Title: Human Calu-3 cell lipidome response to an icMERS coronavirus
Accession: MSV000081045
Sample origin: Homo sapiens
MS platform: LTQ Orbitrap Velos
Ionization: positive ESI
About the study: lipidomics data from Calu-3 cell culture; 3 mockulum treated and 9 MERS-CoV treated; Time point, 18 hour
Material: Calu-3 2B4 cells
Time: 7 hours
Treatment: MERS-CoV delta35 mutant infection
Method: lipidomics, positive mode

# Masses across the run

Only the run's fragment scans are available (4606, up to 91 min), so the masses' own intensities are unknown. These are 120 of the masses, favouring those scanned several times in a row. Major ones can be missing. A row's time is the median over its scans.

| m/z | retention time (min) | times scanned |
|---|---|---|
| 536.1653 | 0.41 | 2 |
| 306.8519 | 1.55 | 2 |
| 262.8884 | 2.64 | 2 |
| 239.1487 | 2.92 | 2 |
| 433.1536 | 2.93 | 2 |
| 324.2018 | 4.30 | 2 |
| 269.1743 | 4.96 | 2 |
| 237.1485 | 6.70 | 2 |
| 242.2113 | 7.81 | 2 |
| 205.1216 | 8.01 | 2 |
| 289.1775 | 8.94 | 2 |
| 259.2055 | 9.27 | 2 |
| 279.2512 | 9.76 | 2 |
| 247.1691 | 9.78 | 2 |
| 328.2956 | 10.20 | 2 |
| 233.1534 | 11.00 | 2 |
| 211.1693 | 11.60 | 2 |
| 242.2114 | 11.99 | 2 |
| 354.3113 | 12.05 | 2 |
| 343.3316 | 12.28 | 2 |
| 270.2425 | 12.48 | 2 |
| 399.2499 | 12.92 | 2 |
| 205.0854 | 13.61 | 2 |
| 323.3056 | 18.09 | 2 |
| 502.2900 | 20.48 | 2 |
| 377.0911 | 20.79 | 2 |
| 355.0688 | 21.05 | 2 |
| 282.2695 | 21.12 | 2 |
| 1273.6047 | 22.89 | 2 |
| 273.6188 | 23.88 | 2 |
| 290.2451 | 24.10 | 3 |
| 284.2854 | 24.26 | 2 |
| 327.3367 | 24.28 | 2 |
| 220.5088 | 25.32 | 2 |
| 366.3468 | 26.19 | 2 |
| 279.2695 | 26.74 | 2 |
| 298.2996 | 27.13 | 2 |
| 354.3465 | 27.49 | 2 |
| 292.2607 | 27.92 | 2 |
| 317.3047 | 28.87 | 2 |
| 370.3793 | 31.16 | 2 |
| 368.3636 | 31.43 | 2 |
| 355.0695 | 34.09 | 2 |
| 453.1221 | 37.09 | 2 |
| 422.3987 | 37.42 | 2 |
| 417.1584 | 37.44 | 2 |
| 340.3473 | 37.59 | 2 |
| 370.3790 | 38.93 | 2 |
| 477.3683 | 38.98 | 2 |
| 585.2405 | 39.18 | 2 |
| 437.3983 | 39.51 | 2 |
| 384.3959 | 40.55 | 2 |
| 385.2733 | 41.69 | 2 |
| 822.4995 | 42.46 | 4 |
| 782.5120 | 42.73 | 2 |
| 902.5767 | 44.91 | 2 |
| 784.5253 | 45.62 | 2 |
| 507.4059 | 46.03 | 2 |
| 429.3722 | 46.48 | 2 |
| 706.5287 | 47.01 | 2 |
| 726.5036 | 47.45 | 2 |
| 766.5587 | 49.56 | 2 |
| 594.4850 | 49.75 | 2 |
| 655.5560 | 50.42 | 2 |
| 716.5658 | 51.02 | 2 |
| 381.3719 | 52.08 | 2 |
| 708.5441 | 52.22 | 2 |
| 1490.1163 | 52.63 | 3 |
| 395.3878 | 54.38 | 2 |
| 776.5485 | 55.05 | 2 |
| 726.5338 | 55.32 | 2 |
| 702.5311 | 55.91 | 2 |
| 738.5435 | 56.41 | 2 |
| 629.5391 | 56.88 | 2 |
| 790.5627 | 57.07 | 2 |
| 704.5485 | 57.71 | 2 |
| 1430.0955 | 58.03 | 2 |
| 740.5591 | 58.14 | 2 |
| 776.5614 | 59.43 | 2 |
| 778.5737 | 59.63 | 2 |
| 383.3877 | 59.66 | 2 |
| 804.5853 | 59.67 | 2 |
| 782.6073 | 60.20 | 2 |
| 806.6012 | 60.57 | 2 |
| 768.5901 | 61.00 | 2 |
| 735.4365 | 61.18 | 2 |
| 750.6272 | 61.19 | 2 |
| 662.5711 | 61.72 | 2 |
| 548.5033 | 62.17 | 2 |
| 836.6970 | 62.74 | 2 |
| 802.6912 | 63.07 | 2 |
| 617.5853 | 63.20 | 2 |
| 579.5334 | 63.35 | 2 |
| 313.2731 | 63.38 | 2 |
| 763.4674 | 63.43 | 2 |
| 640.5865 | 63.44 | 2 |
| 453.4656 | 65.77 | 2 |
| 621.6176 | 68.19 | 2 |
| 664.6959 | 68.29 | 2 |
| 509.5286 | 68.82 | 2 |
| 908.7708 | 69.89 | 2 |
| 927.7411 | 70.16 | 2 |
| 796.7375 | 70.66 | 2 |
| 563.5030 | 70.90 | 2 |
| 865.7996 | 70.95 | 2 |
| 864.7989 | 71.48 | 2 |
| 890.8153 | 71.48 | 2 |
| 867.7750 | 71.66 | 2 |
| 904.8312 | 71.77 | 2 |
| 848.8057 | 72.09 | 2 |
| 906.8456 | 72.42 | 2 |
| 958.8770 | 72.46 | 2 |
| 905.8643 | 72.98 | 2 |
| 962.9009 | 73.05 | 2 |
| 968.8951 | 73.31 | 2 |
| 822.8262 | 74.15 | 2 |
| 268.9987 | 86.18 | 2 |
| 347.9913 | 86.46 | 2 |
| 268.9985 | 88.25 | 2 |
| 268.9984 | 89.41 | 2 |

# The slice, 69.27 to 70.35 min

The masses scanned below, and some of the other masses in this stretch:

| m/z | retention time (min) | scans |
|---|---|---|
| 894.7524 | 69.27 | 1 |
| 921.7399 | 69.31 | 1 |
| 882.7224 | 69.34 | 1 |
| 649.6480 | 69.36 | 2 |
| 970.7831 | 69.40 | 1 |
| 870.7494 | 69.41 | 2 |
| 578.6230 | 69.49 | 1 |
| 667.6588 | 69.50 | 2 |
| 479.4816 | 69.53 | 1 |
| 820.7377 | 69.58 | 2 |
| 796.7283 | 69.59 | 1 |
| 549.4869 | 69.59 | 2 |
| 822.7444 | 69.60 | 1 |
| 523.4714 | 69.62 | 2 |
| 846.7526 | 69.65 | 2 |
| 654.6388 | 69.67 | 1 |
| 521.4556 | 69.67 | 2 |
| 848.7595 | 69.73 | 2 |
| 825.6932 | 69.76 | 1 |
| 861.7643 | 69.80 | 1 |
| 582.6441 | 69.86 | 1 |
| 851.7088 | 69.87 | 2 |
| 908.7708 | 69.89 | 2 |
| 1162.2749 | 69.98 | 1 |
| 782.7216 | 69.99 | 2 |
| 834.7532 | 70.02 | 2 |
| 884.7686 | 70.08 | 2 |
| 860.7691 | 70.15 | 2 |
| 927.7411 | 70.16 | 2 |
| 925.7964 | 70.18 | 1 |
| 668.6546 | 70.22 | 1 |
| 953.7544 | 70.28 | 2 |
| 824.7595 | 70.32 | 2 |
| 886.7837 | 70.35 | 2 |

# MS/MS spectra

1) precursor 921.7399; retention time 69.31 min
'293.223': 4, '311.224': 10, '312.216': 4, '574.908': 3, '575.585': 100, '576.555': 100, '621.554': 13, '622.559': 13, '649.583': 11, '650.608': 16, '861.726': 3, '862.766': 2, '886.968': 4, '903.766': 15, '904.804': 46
Tentative composition C54H102N2O7P+. Another ion of the same compound would help confirm this.

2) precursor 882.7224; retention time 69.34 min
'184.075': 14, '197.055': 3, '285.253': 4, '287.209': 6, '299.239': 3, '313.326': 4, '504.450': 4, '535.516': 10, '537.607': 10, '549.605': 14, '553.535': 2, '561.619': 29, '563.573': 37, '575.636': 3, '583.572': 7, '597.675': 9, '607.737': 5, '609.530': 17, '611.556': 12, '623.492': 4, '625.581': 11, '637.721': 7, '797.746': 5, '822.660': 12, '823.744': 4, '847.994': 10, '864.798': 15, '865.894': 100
Tentative composition C52H99NO7P+. What was isolated is the M+2 isotope of that ion.

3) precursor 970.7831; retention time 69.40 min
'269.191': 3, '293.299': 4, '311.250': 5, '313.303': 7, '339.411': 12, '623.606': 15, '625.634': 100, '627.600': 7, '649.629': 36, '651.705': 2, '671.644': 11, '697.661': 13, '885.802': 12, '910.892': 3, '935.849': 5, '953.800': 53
Tentative composition C63H104NO6+.

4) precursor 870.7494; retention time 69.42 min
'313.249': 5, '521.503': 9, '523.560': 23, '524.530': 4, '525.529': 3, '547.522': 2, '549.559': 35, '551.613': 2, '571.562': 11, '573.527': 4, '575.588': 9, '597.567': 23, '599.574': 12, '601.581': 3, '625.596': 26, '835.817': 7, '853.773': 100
Tentative composition C55H100NO6+. This scan alone may not settle the call. Some main peaks are unassigned, so the spectrum may be mixed.

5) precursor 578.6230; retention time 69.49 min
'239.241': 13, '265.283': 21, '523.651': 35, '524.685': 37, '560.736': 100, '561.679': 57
Likely inorganic or metal-containing ion. (p = 0.65)

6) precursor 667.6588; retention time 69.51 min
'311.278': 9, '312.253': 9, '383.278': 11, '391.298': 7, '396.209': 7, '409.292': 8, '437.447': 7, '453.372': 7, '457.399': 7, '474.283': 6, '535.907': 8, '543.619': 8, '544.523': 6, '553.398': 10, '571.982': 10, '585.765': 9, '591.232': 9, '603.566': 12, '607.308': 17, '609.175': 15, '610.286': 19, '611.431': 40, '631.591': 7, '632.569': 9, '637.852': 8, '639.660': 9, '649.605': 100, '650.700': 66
Tentative composition C43H87O4+. This scan alone may not settle the call.

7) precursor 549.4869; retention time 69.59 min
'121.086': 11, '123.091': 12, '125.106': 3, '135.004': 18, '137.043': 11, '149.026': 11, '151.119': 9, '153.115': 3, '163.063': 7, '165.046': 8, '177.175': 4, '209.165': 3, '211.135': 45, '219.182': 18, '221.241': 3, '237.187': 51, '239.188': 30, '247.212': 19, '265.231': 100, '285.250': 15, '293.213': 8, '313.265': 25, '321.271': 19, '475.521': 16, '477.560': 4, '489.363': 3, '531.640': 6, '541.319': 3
Ion formula C35H65O4+; adduct and structure open. This scan alone may not settle the call.

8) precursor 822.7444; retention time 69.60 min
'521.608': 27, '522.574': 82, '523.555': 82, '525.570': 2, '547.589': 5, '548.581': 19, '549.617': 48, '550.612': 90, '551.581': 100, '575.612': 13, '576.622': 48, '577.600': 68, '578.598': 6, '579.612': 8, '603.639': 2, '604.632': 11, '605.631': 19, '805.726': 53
Tentative composition C51H98NO6+. What was isolated is the M+2 isotope of that ion.

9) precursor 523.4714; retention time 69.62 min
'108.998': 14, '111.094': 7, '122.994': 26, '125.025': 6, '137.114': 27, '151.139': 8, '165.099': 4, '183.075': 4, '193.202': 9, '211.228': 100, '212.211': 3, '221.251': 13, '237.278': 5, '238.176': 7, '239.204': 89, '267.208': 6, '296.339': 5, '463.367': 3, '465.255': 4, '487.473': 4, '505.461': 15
Ion formula C33H63O4+; adduct and structure open. This scan alone may not settle the call.

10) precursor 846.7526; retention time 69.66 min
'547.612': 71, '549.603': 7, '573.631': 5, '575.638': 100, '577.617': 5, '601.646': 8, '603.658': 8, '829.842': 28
Tentative composition C53H100NO6+. This scan alone may not settle the call. (p = 0.70)

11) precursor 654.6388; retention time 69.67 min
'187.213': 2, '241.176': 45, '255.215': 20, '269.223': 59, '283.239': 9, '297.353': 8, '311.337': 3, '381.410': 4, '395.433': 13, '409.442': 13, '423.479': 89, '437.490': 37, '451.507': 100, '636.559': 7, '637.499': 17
Tentative composition C41H84NO4+.

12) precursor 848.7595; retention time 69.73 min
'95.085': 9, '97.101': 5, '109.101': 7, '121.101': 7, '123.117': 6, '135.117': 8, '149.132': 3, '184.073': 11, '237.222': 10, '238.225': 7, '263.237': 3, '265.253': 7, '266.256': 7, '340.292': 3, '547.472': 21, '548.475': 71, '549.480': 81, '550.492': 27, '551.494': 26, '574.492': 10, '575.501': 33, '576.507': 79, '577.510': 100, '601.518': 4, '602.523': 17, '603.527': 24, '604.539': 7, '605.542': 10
Ion formula C53H100NO6+; adduct and structure open. What was isolated is the M+2 isotope of that ion.

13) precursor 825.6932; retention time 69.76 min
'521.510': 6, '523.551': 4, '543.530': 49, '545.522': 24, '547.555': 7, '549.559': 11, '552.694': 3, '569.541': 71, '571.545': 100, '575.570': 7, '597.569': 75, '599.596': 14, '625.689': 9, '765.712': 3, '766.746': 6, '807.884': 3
Ion formula C51H94NaO6+; adduct and structure open. This scan alone may not settle the call.

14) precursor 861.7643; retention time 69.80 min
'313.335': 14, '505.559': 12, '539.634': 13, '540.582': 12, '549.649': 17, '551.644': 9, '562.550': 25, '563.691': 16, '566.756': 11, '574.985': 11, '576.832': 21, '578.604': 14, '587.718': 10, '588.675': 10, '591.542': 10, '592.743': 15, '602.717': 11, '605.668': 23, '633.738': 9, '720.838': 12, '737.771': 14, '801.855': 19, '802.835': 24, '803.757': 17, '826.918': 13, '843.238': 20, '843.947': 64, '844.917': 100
Tentative composition C53H101N2O6+. Another ion of the same compound would help confirm this.

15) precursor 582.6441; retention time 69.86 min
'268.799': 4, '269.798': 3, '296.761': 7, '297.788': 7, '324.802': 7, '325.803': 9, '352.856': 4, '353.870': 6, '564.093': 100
Likely inorganic or metal-containing ion. (p = 0.65)

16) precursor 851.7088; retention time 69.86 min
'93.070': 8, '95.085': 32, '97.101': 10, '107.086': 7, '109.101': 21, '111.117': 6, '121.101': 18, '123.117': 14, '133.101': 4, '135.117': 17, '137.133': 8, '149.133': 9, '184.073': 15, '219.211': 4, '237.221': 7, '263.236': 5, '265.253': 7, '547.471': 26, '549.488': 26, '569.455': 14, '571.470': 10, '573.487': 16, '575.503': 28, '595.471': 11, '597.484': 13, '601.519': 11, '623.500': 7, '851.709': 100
By mass alone: 135.117 C10H15+, 123.117 C9H15+, 121.101 C9H13+, 109.101 C8H13+, 95.085 C7H11+.

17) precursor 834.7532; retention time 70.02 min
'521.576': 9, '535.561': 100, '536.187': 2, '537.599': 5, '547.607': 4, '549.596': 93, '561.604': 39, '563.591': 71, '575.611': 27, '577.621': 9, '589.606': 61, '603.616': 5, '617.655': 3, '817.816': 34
Ion formula C52H100NO6+; adduct and structure open. This scan alone may not settle the call.

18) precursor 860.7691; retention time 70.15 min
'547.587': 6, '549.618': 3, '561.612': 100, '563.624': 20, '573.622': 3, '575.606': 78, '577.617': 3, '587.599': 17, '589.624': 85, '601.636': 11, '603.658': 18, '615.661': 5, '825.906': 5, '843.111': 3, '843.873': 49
Ion formula C54H102NO6+; adduct and structure open. This scan alone may not settle the call.

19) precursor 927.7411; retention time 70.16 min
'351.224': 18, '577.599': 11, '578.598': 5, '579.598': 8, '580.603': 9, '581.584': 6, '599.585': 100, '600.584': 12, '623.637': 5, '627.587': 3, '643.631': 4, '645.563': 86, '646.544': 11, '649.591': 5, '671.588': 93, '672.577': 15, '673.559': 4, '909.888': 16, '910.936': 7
Ion formula C59H100NaO6+; adduct and structure open. This scan alone may not settle the call.

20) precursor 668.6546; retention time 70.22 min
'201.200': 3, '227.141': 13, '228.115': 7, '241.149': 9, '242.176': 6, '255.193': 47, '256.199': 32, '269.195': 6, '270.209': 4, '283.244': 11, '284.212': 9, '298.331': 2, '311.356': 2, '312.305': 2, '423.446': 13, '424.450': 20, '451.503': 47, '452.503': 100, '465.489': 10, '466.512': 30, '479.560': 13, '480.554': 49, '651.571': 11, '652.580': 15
Tentative composition C42H86NO4+.

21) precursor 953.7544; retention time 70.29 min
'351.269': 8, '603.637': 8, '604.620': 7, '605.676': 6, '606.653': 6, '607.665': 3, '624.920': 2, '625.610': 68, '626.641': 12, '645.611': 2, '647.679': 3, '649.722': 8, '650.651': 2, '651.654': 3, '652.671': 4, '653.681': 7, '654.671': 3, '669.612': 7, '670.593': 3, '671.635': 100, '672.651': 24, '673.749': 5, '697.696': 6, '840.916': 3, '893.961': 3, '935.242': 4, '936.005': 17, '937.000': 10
Ion formula C61H102NaO6+; adduct and structure open. This scan alone may not settle the call.

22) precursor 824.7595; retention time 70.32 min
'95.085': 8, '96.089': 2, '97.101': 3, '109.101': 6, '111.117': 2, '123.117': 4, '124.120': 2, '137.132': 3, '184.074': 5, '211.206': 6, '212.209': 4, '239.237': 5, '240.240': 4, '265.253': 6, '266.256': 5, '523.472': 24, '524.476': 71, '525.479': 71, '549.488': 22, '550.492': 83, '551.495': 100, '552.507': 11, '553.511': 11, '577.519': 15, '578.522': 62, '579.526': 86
By mass alone: 109.101 C8H13+, 95.085 C7H11+.

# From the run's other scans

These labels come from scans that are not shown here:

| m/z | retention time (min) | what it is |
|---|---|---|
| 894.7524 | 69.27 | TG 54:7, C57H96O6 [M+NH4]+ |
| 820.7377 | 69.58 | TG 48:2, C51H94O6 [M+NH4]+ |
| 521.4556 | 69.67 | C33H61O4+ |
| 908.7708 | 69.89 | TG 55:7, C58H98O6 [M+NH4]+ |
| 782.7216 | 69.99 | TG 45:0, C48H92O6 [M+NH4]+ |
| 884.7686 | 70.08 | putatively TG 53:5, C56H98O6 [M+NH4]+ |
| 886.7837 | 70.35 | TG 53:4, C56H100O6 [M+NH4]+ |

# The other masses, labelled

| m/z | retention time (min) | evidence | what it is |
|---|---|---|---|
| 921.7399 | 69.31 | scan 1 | tentatively C54H102N2O7P+ |
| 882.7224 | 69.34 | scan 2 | perhaps an isotope peak of C52H99NO7P+ |
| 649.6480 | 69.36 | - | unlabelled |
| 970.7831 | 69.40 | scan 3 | tentatively C63H104NO6+ |
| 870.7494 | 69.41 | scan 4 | tentatively C55H100NO6+ (the spectrum may be mixed) |
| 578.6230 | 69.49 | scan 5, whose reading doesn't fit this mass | unlabelled |
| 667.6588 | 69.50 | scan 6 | tentatively C43H87O4+ |
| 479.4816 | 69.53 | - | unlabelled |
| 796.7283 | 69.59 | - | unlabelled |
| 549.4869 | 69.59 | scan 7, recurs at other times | probably C35H65O4+ (perhaps background, or a peak's tail) |
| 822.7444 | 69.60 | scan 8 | perhaps an isotope peak of C51H98NO6+ |
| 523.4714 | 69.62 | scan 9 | probably C33H63O4+ |
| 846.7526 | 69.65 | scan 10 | tentatively C53H100NO6+ |
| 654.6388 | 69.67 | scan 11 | tentatively C41H84NO4+ |
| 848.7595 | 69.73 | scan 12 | perhaps an isotope peak of C53H100NO6+ |
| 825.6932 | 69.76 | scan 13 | probably C51H94NaO6+ |
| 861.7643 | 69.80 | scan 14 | tentatively C53H101N2O6+ |
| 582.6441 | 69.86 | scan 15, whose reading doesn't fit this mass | unlabelled |
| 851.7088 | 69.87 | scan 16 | unlabelled |
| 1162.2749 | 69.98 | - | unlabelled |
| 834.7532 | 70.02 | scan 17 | probably C52H100NO6+ |
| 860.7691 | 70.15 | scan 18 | probably C54H102NO6+ |
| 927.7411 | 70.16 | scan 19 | probably C59H100NaO6+ |
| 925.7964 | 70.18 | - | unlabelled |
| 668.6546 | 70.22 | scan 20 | tentatively C42H86NO4+ |
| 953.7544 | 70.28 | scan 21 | probably C61H102NaO6+ |
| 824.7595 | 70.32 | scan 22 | unlabelled |